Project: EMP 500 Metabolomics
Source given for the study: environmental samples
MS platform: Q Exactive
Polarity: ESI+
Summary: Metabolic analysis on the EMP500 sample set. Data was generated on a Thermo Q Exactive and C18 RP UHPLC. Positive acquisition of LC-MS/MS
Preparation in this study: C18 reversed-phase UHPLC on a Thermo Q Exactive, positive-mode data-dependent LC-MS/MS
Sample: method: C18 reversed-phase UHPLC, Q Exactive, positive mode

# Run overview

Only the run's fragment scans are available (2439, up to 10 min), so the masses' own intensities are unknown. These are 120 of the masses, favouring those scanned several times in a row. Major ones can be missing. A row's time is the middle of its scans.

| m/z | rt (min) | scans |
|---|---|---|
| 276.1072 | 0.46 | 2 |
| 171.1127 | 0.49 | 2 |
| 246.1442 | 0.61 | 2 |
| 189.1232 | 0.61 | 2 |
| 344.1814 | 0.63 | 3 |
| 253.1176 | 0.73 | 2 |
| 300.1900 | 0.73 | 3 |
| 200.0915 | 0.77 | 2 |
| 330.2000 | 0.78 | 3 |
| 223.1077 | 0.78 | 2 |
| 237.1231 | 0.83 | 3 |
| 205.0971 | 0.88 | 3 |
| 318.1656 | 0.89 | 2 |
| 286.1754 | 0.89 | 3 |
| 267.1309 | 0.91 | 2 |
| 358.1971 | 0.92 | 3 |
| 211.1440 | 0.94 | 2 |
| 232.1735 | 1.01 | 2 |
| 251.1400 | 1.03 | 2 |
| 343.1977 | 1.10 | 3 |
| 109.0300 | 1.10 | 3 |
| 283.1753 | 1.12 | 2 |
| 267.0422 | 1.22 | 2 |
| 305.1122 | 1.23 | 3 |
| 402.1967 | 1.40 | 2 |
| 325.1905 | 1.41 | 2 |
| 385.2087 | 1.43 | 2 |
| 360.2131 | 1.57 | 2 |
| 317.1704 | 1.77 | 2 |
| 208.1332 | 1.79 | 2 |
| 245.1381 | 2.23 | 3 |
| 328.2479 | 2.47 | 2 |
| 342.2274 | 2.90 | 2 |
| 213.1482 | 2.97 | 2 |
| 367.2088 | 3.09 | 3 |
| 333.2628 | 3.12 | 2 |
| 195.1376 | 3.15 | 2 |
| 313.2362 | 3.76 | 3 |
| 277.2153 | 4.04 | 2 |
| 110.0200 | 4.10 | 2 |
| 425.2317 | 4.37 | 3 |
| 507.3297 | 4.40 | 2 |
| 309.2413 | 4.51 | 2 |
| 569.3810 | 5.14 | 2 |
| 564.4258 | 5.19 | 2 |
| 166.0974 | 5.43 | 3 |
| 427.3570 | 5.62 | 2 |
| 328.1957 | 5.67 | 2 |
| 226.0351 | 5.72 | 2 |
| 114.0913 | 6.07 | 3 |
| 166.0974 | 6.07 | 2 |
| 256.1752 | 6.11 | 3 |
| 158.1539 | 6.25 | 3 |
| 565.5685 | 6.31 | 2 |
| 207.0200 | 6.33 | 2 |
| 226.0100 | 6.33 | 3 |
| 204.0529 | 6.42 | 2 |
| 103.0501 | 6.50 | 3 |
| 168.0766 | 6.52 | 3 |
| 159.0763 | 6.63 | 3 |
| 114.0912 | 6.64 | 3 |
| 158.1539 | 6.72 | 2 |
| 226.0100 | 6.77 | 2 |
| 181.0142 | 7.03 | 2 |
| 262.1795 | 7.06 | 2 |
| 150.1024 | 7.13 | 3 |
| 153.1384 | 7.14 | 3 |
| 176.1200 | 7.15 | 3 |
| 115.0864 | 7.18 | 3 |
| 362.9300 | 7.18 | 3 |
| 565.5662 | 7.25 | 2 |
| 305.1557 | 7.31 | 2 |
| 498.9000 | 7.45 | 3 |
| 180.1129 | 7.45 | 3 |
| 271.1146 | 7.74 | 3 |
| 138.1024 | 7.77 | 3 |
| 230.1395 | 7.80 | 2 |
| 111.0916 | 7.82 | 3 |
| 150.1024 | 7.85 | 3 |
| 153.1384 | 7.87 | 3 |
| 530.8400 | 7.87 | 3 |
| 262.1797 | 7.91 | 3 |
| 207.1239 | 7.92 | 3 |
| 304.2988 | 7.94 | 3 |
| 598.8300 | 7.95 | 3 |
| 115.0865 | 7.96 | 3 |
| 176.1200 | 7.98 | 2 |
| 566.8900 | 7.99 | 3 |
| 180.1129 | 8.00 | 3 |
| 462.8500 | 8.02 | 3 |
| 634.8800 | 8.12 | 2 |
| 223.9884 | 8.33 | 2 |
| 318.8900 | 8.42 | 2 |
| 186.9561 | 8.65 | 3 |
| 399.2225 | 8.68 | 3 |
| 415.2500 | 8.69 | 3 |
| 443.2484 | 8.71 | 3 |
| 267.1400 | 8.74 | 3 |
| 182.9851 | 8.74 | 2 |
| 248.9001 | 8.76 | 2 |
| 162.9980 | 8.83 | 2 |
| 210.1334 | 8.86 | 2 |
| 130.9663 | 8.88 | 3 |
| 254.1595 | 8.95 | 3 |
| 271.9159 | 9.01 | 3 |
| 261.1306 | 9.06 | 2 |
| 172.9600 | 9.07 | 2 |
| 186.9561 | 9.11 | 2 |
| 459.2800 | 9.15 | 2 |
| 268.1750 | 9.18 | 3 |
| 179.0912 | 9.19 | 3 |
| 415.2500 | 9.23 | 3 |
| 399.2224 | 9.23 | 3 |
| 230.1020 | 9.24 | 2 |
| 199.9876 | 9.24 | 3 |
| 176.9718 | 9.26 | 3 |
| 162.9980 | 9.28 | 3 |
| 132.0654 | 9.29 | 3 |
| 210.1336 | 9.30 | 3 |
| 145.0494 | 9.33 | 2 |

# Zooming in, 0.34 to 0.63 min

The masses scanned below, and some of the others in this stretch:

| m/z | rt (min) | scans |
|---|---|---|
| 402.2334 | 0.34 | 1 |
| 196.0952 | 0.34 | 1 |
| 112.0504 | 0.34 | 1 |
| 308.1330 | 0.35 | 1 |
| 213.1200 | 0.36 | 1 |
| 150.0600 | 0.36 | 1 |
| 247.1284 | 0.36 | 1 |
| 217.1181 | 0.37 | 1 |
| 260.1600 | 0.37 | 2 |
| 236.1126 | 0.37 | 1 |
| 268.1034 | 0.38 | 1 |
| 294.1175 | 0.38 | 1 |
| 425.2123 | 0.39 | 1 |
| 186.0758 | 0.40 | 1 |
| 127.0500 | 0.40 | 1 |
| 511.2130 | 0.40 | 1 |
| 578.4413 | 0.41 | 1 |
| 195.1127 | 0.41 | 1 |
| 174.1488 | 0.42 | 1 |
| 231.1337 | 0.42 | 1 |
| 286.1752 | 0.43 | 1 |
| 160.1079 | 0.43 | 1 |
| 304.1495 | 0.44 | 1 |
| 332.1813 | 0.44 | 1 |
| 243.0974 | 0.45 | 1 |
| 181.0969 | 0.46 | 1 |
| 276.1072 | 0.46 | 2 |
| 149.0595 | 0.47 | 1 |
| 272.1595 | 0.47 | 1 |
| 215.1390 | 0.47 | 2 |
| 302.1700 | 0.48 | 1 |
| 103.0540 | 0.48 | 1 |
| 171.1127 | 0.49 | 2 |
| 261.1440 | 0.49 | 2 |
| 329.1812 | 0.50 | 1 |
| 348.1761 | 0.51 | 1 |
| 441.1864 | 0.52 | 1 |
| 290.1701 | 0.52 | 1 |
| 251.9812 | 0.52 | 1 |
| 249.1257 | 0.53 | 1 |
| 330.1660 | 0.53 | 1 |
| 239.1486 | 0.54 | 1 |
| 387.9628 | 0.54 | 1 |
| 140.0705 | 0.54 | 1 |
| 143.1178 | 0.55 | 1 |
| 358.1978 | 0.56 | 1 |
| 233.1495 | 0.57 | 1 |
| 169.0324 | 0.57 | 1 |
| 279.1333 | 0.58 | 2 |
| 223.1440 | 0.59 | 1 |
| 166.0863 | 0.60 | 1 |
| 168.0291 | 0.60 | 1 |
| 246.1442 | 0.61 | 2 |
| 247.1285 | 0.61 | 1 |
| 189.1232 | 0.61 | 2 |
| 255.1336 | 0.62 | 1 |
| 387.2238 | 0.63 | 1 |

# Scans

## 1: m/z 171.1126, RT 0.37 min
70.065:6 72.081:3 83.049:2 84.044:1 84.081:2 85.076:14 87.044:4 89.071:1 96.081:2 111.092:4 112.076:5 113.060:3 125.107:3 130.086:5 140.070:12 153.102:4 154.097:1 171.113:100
Composition C8H15N2O2+; not identified further. (p = 0.98).
Fragment ions: 171.113: precursor; 153.102: C8H13N2O+; 140.070: C7H10NO2+; 130.086: C6H12NO2+; 125.107: C7H13N2+; 113.060: C6H9O2+; 112.076: C6H10NO+; 111.092: C6H11N2+; 96.081: C6H10N+; 89.071: C3H9N2O+; 87.044: C4H7O2+; 85.076: C4H9N2+; 84.081: C5H10N+; 84.044: C4H6NO+; 83.049: C5H7O+; 72.081: C4H10N+; 70.065: C4H8N+

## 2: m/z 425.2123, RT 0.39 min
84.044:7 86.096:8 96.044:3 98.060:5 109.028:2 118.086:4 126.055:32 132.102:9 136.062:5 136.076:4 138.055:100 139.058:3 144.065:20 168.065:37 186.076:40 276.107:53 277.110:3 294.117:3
By mass alone: 144.065 C6H10NO3+, 86.096 C5H12N+, 84.044 C4H6NO+.

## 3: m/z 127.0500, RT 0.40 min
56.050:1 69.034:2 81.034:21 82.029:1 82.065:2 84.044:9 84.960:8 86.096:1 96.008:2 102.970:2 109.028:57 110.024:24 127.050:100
Composition C5H7N2O2+; not identified further.

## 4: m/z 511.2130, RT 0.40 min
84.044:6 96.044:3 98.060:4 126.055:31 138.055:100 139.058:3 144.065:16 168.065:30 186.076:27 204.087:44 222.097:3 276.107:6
Composition C20H35N2O13+; not identified further. (p = 1.00). Likely class: Organooxygen compounds.
Fragment ions: 276.107: C11H18NO7+; 204.087: C8H14NO5+; 186.076: C8H12NO4+; 168.065: C8H10NO3+; 144.065: C6H10NO3+; 138.055: C7H8NO2+; 126.055: C6H8NO2+; 98.060: C5H8NO+; 84.044: C4H6NO+

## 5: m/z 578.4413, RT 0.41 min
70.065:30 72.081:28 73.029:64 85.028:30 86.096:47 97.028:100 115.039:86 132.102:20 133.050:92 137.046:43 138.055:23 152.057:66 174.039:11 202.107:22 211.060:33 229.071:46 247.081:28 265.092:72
By mass alone: 132.102 C6H14NO2+, 115.039 C5H7O3+, 86.096 C5H12N+, 85.028 C4H5O2+, 73.029 C3H5O2+, 72.081 C4H10N+, 70.065 C4H8N+. Often a marker: 86.096 (leucine or isoleucine immonium), 70.065 (proline immonium); isomers are possible.

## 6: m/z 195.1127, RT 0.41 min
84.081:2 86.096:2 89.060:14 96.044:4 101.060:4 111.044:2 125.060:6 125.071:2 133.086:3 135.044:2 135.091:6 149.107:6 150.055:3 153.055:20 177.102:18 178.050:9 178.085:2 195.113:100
Likely formula C10H14N2O2 ([M+H]+, ion C10H15N2O2+). (p = 0.80).
Fragment ions: 195.113: precursor; 177.102: C10H13N2O+; 150.055: C8H8NO2+; 149.107: C9H13N2+; 135.091: C8H11N2+; 135.044: C8H7O2+; 125.071: C6H9N2O+; 125.060: C7H9O2+; 111.044: C6H7O2+; 101.060: C5H9O2+; 96.044: C5H6NO+; 86.096: C5H12N+; 84.081: C5H10N+

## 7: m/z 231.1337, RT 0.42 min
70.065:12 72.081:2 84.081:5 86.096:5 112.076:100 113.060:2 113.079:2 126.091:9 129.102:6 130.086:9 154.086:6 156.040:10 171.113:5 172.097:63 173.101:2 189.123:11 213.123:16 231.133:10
Likely formula C10H18N2O4 ([M+H]+, ion C10H19N2O4+). (p = 0.94). Likely class: Carboxylic acids and derivatives.
Fragment ions: 231.133: precursor; 213.123: C10H17N2O3+; 189.123: C8H17N2O3+; 172.097: C8H14NO3+; 171.113: C8H15N2O2+; 154.086: C8H12NO2+; 130.086: C6H12NO2+; 129.102: C6H13N2O+; 126.091: C7H12NO+; 112.076: C6H10NO+; 86.096: C5H12N+; 84.081: C5H10N+; 70.065: C4H8N+

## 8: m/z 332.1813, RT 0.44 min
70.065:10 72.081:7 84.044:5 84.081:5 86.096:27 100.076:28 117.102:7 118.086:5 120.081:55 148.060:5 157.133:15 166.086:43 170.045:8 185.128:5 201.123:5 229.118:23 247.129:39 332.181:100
Best ion formula, uncertain: C14H26N3O6+. (p = 0.67).
Fragment ions: 332.181: precursor; 247.129: C10H19N2O5+; 229.118: C10H17N2O4+; 201.123: C9H17N2O3+; 185.128: C9H17N2O2+; 170.045: C7H8NO4+; 166.086: C9H12NO2+; 157.133: C8H17N2O+; 148.060: C5H10NO4+; 120.081: C8H10N+; 118.086: C5H12NO2+; 117.102: C5H13N2O+; 100.076: C5H10NO+; 86.096: C5H12N+; 84.081: C5H10N+; 84.044: C4H6NO+; 72.081: C4H10N+; 70.065: C4H8N+

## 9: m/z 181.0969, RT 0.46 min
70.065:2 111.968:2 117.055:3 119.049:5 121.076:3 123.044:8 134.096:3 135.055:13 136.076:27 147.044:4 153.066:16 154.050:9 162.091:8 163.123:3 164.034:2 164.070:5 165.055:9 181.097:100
Composition C9H13N2O2+; not identified further. (p = 1.00).
Fragment ions: 181.097: precursor; 164.070: C9H10NO2+; 153.066: C7H9N2O2+; 136.076: C8H10NO+; 135.055: C7H7N2O+; 123.044: C7H7O2+; 121.076: C7H9N2+; 119.049: C8H7O+; 70.065: C4H8N+

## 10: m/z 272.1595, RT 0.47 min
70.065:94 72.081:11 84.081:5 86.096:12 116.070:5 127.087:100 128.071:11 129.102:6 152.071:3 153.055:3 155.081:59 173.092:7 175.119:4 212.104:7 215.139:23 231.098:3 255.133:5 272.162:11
[M+H]+ of C12H21N3O4; a weak lead is Gly-Pro-Val, CC(C)C(NC(=O)C1CCCN1C(=O)CN)C(=O)O or something close to it. (p = 0.67). Likely class: Polypeptides.
Fragment ions: 272.162: precursor; 255.133: C12H19N2O4+; 215.139: C10H19N2O3+; 173.092: C7H13N2O3+; 155.081: C7H11N2O2+; 129.102: C6H13N2O+; 128.071: C6H10NO2+; 127.087: C6H11N2O+; 116.070: C5H10NO2+; 86.096: C5H12N+; 84.081: C5H10N+; 72.081: C4H10N+; 70.065: C4H8N+

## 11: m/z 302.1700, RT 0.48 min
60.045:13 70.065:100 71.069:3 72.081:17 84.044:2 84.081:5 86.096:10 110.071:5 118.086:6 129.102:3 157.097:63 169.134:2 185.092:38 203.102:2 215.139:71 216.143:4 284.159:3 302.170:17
[M+H]+ of C13H23N3O5; probably Ser-Pro-Val, CC(C)C(NC(=O)C1CCCN1C(=O)C(N)CO)C(=O)O or a near isomer. (p = 0.72). Likely class: Carboxylic acids and derivatives.
Fragment ions: 302.170: precursor; 215.139: C10H19N2O3+; 185.092: C8H13N2O3+; 157.097: C7H13N2O2+; 118.086: C5H12NO2+; 110.071: C5H8N3+; 86.096: C5H12N+; 84.081: C5H10N+; 72.081: C4H10N+; 70.065: C4H8N+; 60.045: C2H6NO+

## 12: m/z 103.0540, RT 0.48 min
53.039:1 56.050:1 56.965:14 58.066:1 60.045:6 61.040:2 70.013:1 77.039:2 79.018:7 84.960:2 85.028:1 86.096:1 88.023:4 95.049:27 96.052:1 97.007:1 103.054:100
Composition C8H7+; not identified further. A better scan would help confirm this.

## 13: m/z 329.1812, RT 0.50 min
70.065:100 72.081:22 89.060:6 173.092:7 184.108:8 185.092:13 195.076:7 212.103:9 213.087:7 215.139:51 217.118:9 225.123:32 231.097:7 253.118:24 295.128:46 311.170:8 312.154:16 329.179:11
[M+H]+ of C14H24N4O5; a weak lead is Asn-Pro-Val, CC(C)C(NC(=O)C1CCCN1C(=O)C(N)CC(N)=O)C(=O)O or something close to it. (p = 0.69).
Fragment ions: 329.179: precursor; 312.154: C14H22N3O5+; 311.170: C14H23N4O4+; 253.118: C12H17N2O4+; 231.097: C9H15N2O5+; 225.123: C11H17N2O3+; 217.118: C9H17N2O4+; 215.139: C10H19N2O3+; 213.087: C9H13N2O4+; 212.103: C9H14N3O3+; 195.076: C9H11N2O3+; 185.092: C8H13N2O3+; 184.108: C8H14N3O2+; 173.092: C7H13N2O3+; 89.060: C4H9O2+; 72.081: C4H10N+; 70.065: C4H8N+

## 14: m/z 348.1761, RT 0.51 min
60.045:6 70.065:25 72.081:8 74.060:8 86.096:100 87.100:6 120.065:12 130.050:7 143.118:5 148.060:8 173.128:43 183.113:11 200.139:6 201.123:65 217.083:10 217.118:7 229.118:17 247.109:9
[M+H]+ of C14H25N3O7; a weak lead is Ile-Asp-Thr, CCC(C)C(N)C(=O)NC(CC(=O)O)C(=O)NC(C(=O)O)C(C)O or something close to it. (p = 0.52). Likely class: Polypeptides.
Candidates for C14H25N3O7 [M+H]+, with the chance of each: 35% Ile-Asp-Thr, CCC(C)C(N)C(=O)NC(CC(=O)O)C(=O)NC(C(=O)O)C(C)O; 5% Leu-Asp-Thr, CC(C)CC(N)C(=O)NC(CC(=O)O)C(=O)NC(C(=O)O)C(C)O; 60% not listed
Fragment ions: 229.118: C10H17N2O4+; 217.118: C9H17N2O4+; 217.083: C8H13N2O5+; 201.123: C9H17N2O3+; 200.139: C9H18N3O2+; 183.113: C9H15N2O2+; 173.128: C8H17N2O2+; 148.060: C5H10NO4+; 143.118: C7H15N2O+; 130.050: C5H8NO3+; 120.065: C4H10NO3+; 86.096: C5H12N+; 74.060: C3H8NO+; 72.081: C4H10N+; 70.065: C4H8N+; 60.045: C2H6NO+

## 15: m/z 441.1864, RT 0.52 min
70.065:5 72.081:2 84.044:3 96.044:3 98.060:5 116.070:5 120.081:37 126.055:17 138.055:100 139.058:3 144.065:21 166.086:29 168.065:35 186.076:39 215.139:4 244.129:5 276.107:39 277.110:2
Likely formula C20H28N2O9 ([M+H]+, ion C20H29N2O9+). (p = 1.00).
Fragment ions: 276.107: C11H18NO7+; 215.139: C10H19N2O3+; 186.076: C8H12NO4+; 168.065: C8H10NO3+; 166.086: C9H12NO2+; 144.065: C6H10NO3+; 138.055: C7H8NO2+; 126.055: C6H8NO2+; 120.081: C8H10N+; 116.070: C5H10NO2+; 98.060: C5H8NO+; 70.065: C4H8N+

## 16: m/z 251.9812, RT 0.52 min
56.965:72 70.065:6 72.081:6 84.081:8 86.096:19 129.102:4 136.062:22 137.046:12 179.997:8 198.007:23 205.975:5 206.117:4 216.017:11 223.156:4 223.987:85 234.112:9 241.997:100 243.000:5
Mass differences fit CO to 223.987.

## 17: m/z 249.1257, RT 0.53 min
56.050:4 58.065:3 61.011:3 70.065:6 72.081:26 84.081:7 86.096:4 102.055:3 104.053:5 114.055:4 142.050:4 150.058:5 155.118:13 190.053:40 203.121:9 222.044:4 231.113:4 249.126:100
Likely formula C10H20N2O3S ([M+H]+, ion C10H21N2O3S+). (p = 0.84). Likely class: Carboxylic acids and derivatives.
Candidates for C10H20N2O3S [M+H]+, with the chance of each: 7% CCCNCC(=O)NC(CCSC)C(=O)O; 6% CSCCC(NC(=O)CNC(C)C)C(=O)O; 87% not listed
Fragment ions: 249.126: precursor; 203.121: C9H19N2OS+; 190.053: C7H12NO3S+; 155.118: C8H15N2O+; 150.058: C5H12NO2S+; 142.050: C6H8NO3+; 114.055: C5H8NO2+; 104.053: C4H10NS+; 102.055: C4H8NO2+; 86.096: C5H12N+; 84.081: C5H10N+; 72.081: C4H10N+; 70.065: C4H8N+; 61.011: C2H5S+; 58.065: C3H8N+; 56.050: C3H6N+

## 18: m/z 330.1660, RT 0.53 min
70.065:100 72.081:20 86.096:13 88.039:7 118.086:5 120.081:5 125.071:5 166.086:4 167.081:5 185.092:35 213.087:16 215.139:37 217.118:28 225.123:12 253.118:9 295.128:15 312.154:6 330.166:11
Appears at about the same time as scan 14, and together they fit one molecule, C14H25N3O7, as [M+H]+ there and [M+H-H2O]+ here. Going by this scan only: [M+H]+ of C14H23N3O6; a weak lead is Asp-Pro-Val, CC(C)C(NC(=O)C1CCCN1C(=O)C(N)CC(=O)O)C(=O)O or something close to it. (p = 0.65). Likely class: Carboxylic acids and derivatives.
Fragment ions: 330.166: precursor; 312.154: C14H22N3O5+; 295.128: C14H19N2O5+; 253.118: C12H17N2O4+; 225.123: C11H17N2O3+; 217.118: C9H17N2O4+; 215.139: C10H19N2O3+; 213.087: C9H13N2O4+; 185.092: C8H13N2O3+; 167.081: C8H11N2O2+; 166.086: C9H12NO2+; 125.071: C6H9N2O+; 120.081: C8H10N+; 118.086: C5H12NO2+; 88.039: C3H6NO2+; 86.096: C5H12N+; 72.081: C4H10N+; 70.065: C4H8N+

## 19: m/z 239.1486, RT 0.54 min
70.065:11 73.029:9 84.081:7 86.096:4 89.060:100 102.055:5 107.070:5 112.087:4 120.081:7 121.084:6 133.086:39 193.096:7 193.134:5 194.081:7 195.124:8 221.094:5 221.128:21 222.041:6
By mass alone: 120.081 C8H10N+, 89.060 C4H9O2+, 84.081 C5H10N+, 70.065 C4H8N+. Often a marker: 89.060 (polyethylene glycol unit); isomers are possible.

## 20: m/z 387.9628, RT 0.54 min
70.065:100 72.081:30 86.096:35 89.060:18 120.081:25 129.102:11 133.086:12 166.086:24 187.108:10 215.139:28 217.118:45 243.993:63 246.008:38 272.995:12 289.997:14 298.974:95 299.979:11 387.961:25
By mass alone: 133.086 C6H13O3+, 120.081 C8H10N+, 89.060 C4H9O2+, 86.096 C5H12N+, 72.081 C4H10N+, 70.065 C4H8N+. Often a marker: 120.081 (phenylalanine immonium), 89.060 (polyethylene glycol unit), 86.096 (leucine or isoleucine immonium); isomers are possible.

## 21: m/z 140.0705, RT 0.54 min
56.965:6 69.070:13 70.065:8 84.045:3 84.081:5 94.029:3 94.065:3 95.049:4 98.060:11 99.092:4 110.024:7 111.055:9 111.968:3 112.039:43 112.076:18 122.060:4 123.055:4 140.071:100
Composition C7H10NO2+; not identified further. (p = 0.98).
Fragment ions: 140.071: precursor; 122.060: C7H8NO+; 112.076: C6H10NO+; 112.039: C5H6NO2+; 110.024: C5H4NO2+; 98.060: C5H8NO+; 95.049: C6H7O+; 94.065: C6H8N+; 94.029: C5H4NO+; 84.081: C5H10N+; 84.045: C4H6NO+; 70.065: C4H8N+; 69.070: C5H9+

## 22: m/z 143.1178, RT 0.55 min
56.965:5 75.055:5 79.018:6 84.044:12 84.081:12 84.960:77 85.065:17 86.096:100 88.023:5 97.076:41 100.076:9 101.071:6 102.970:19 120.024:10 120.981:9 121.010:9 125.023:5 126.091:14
Best ion formula, uncertain: C7H15N2O+. (p = 0.81).
Fragment ions: 126.091: C7H12NO+; 101.071: C4H9N2O+; 100.076: C5H10NO+; 97.076: C5H9N2+; 86.096: C5H12N+; 85.065: C5H9O+; 84.081: C5H10N+; 84.044: C4H6NO+; 75.055: C2H7N2O+

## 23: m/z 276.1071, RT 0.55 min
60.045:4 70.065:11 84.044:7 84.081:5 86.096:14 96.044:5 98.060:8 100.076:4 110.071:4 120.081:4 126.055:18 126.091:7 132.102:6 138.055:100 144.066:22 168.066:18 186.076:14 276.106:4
Composition C11H18NO7+; not identified further. (p = 1.00). Likely class: Organooxygen compounds.
Fragment ions: 276.106: precursor; 186.076: C8H12NO4+; 168.066: C8H10NO3+; 144.066: C6H10NO3+; 138.055: C7H8NO2+; 132.102: C6H14NO2+; 126.091: C7H12NO+; 126.055: C6H8NO2+; 98.060: C5H8NO+; 96.044: C5H6NO+; 86.096: C5H12N+; 84.081: C5H10N+; 84.044: C4H6NO+; 70.065: C4H8N+

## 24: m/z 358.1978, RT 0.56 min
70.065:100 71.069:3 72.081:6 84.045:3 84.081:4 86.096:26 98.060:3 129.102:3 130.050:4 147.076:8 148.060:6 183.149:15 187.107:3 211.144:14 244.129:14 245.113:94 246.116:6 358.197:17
[M+H]+ of C16H27N3O6; a weak lead is Ile-Pro-Glu, CCC(C)C(N)C(=O)N1CCCC1C(=O)NC(CCC(=O)O)C(=O)O or something close to it. (p = 0.53).
Candidates for C16H27N3O6 [M+H]+, with the chance of each: 13% Ile-Pro-Glu, CCC(C)C(N)C(=O)N1CCCC1C(=O)NC(CCC(=O)O)C(=O)O; 10% Leu-Pro-Glu, CC(C)CC(N)C(=O)N1CCCC1C(=O)NC(CCC(=O)O)C(=O)O; 77% not listed
Fragment ions: 358.197: precursor; 245.113: C10H17N2O5+; 244.129: C10H18N3O4+; 211.144: C11H19N2O2+; 183.149: C10H19N2O+; 148.060: C5H10NO4+; 147.076: C5H11N2O3+; 130.050: C5H8NO3+; 86.096: C5H12N+; 84.081: C5H10N+; 72.081: C4H10N+; 70.065: C4H8N+

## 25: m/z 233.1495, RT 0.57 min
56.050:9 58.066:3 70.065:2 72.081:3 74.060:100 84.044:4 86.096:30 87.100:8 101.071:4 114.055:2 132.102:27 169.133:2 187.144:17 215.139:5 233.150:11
Likely formula C10H20N2O4 ([M+H]+, ion C10H21N2O4+). (p = 0.98). Likely class: Carboxylic acids and derivatives.
Fragment ions: 233.150: precursor; 215.139: C10H19N2O3+; 187.144: C9H19N2O2+; 132.102: C6H14NO2+; 86.096: C5H12N+; 74.060: C3H8NO+; 56.050: C3H6N+

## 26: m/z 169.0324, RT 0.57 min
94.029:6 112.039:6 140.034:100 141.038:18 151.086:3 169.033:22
[M+H]+ of C7H5NO4; a weak lead is 2,6-Pyridinedicarboxylic acid, O=C(O)c1cccc(C(=O)O)n1 or something close to it. (p = 0.60) Likely class: Pyridines and derivatives. What was isolated is the M+1 isotope of that ion.

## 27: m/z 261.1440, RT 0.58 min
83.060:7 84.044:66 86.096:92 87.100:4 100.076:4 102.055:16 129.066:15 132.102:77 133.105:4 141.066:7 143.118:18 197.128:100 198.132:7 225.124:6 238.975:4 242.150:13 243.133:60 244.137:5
Likely formula C11H20N2O5 ([M+H]+, ion C11H21N2O5+). (p = 0.98). Likely class: Carboxylic acids and derivatives.
Candidates for C11H20N2O5 [M+H]+, with the chance of each: 43% glutamylisoleucine, CCC(C)C(NC(=O)C(N)CCC(=O)O)C(=O)O; 3% Glu-Leu, CC(C)CC(NC(=O)C(N)CCC(=O)O)C(=O)O; 3% gamma-Glu-Ile, CCC(C)C(NC(=O)CCC(N)C(=O)O)C(=O)O; 51% not listed
Fragment ions: 243.133: C11H19N2O4+; 225.124: C11H17N2O3+; 197.128: C10H17N2O2+; 143.118: C7H15N2O+; 141.066: C6H9N2O2+; 132.102: C6H14NO2+; 129.066: C5H9N2O2+; 102.055: C4H8NO2+; 86.096: C5H12N+; 84.044: C4H6NO+; 83.060: C4H7N2+

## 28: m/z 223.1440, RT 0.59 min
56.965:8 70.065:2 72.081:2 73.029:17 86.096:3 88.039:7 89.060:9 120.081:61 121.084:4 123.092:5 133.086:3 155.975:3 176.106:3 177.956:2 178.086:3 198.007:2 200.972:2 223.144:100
Composition C12H19N2O2+; not identified further. (p = 0.97).
Fragment ions: 223.144: precursor; 178.086: C10H12NO2+; 176.106: C11H14NO+; 123.092: C7H11N2+; 120.081: C8H10N+; 88.039: C3H6NO2+; 86.096: C5H12N+; 73.029: C3H5O2+

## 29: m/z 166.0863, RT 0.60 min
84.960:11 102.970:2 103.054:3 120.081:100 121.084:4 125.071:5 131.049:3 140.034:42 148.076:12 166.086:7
Composition C9H12NO2+; not identified further. Possibly formed in the source. (p = 1.00).
Fragment ions: 166.086: precursor; 148.076: C9H10NO+; 120.081: C8H10N+

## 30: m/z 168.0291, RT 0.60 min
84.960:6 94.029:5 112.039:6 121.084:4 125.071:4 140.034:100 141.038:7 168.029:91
Tentatively 2,6-Pyridinedicarboxylic acid, O=C(O)c1cccc(C(=O)O)n1 (C7H5NO4, [M+H]+). (p = 0.51). Likely class: Pyridines and derivatives.
Candidates for C7H5NO4 [M+H]+, with the chance of each: 51% 2,6-Pyridinedicarboxylic acid, O=C(O)c1cccc(C(=O)O)n1; 5% 6-formyl-5-hydroxypyridine-2-carboxylic acid, O=Cc1nc(C(=O)O)ccc1O; 3% 6-formyl-4-oxo-1H-pyridine-2-carboxylic acid, O=Cc1cc(=O)cc(C(=O)O)[nH]1; 41% not listed
Fragment ions: 168.029: precursor; 140.034: C6H6NO3+; 112.039: C5H6NO2+; 94.029: C5H4NO+

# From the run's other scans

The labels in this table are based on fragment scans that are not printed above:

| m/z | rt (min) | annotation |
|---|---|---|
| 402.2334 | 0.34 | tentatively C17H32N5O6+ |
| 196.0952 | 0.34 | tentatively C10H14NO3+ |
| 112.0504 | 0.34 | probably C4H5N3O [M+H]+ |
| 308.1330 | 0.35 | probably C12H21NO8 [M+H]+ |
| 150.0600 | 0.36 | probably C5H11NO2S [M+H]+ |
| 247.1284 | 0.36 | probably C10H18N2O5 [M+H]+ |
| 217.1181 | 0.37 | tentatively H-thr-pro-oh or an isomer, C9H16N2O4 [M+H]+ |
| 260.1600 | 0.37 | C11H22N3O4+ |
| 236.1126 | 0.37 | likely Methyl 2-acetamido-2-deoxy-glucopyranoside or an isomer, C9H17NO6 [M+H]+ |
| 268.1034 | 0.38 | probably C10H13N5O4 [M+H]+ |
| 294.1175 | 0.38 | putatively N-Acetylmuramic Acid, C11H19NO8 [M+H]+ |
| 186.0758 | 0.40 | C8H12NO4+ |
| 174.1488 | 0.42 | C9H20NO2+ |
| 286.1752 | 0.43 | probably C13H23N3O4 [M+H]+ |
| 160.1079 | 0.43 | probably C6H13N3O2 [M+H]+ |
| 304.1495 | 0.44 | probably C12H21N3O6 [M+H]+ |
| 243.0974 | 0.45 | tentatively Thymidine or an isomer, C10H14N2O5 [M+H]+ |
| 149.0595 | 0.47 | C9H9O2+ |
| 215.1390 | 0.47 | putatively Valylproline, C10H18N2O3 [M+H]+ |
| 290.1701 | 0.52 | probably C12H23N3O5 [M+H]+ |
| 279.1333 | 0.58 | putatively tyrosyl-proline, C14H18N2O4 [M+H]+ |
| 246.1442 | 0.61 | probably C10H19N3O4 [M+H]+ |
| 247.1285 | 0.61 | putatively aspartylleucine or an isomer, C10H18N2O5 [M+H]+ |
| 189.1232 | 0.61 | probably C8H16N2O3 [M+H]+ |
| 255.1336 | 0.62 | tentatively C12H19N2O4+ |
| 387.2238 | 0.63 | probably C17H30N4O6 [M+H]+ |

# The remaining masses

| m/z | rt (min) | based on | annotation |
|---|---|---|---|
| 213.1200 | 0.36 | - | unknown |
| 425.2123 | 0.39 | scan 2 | unknown |
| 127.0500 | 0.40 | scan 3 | probably C5H7N2O2+ |
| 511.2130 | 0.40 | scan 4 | C20H35N2O13+ |
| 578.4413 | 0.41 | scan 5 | unknown |
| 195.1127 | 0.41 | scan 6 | probably C10H14N2O2 [M+H]+ |
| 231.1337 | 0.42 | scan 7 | probably C10H18N2O4 [M+H]+ |
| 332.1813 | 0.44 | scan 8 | tentatively C14H26N3O6+ |
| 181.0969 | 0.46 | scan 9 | C9H13N2O2+ |
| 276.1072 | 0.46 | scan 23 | C11H18NO7+ |
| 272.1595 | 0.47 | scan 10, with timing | tentatively Gly-Pro-Val or an isomer, C12H21N3O4 [M+H]+, though it may just be [M+H-H2O]+ of the molecule that gives 290.1701 (C12H23N3O5) |
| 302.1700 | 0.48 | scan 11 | likely Ser-Pro-Val or an isomer, C13H23N3O5 [M+H]+ |
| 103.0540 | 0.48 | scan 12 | probably C8H7+ |
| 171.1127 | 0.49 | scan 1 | C8H15N2O2+ |
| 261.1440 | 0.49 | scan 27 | probably C11H20N2O5 [M+H]+ |
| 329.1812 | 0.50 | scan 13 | tentatively Asn-Pro-Val or an isomer, C14H24N4O5 [M+H]+ |
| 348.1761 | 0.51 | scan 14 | tentatively Ile-Asp-Thr or an isomer, C14H25N3O7 [M+H]+ |
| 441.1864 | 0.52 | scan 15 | probably C20H28N2O9 [M+H]+ |
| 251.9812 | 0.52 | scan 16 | unknown |
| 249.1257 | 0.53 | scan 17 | probably C10H20N2O3S [M+H]+ |
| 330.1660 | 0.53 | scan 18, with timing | tentatively Asp-Pro-Val or an isomer, C14H23N3O6 [M+H]+, though it may just be [M+H-H2O]+ of the molecule that gives 348.1761 (tentatively Ile-Asp-Thr or an isomer) |
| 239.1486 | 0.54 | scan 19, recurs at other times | unknown (perhaps background, or a peak's tail) |
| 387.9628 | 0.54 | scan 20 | unknown |
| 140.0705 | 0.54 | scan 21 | C7H10NO2+ |
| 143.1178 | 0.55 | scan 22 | tentatively C7H15N2O+ |
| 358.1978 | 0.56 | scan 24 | tentatively Ile-Pro-Glu or an isomer, C16H27N3O6 [M+H]+ |
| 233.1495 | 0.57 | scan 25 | probably C10H20N2O4 [M+H]+ |
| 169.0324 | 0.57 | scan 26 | perhaps an isotope peak of C7H6NO4+ |
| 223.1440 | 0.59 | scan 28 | C12H19N2O2+ |
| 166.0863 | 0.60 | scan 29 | C9H12NO2+ |
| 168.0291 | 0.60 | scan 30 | tentatively 2,6-Pyridinedicarboxylic acid, C7H5NO4 [M+H]+ |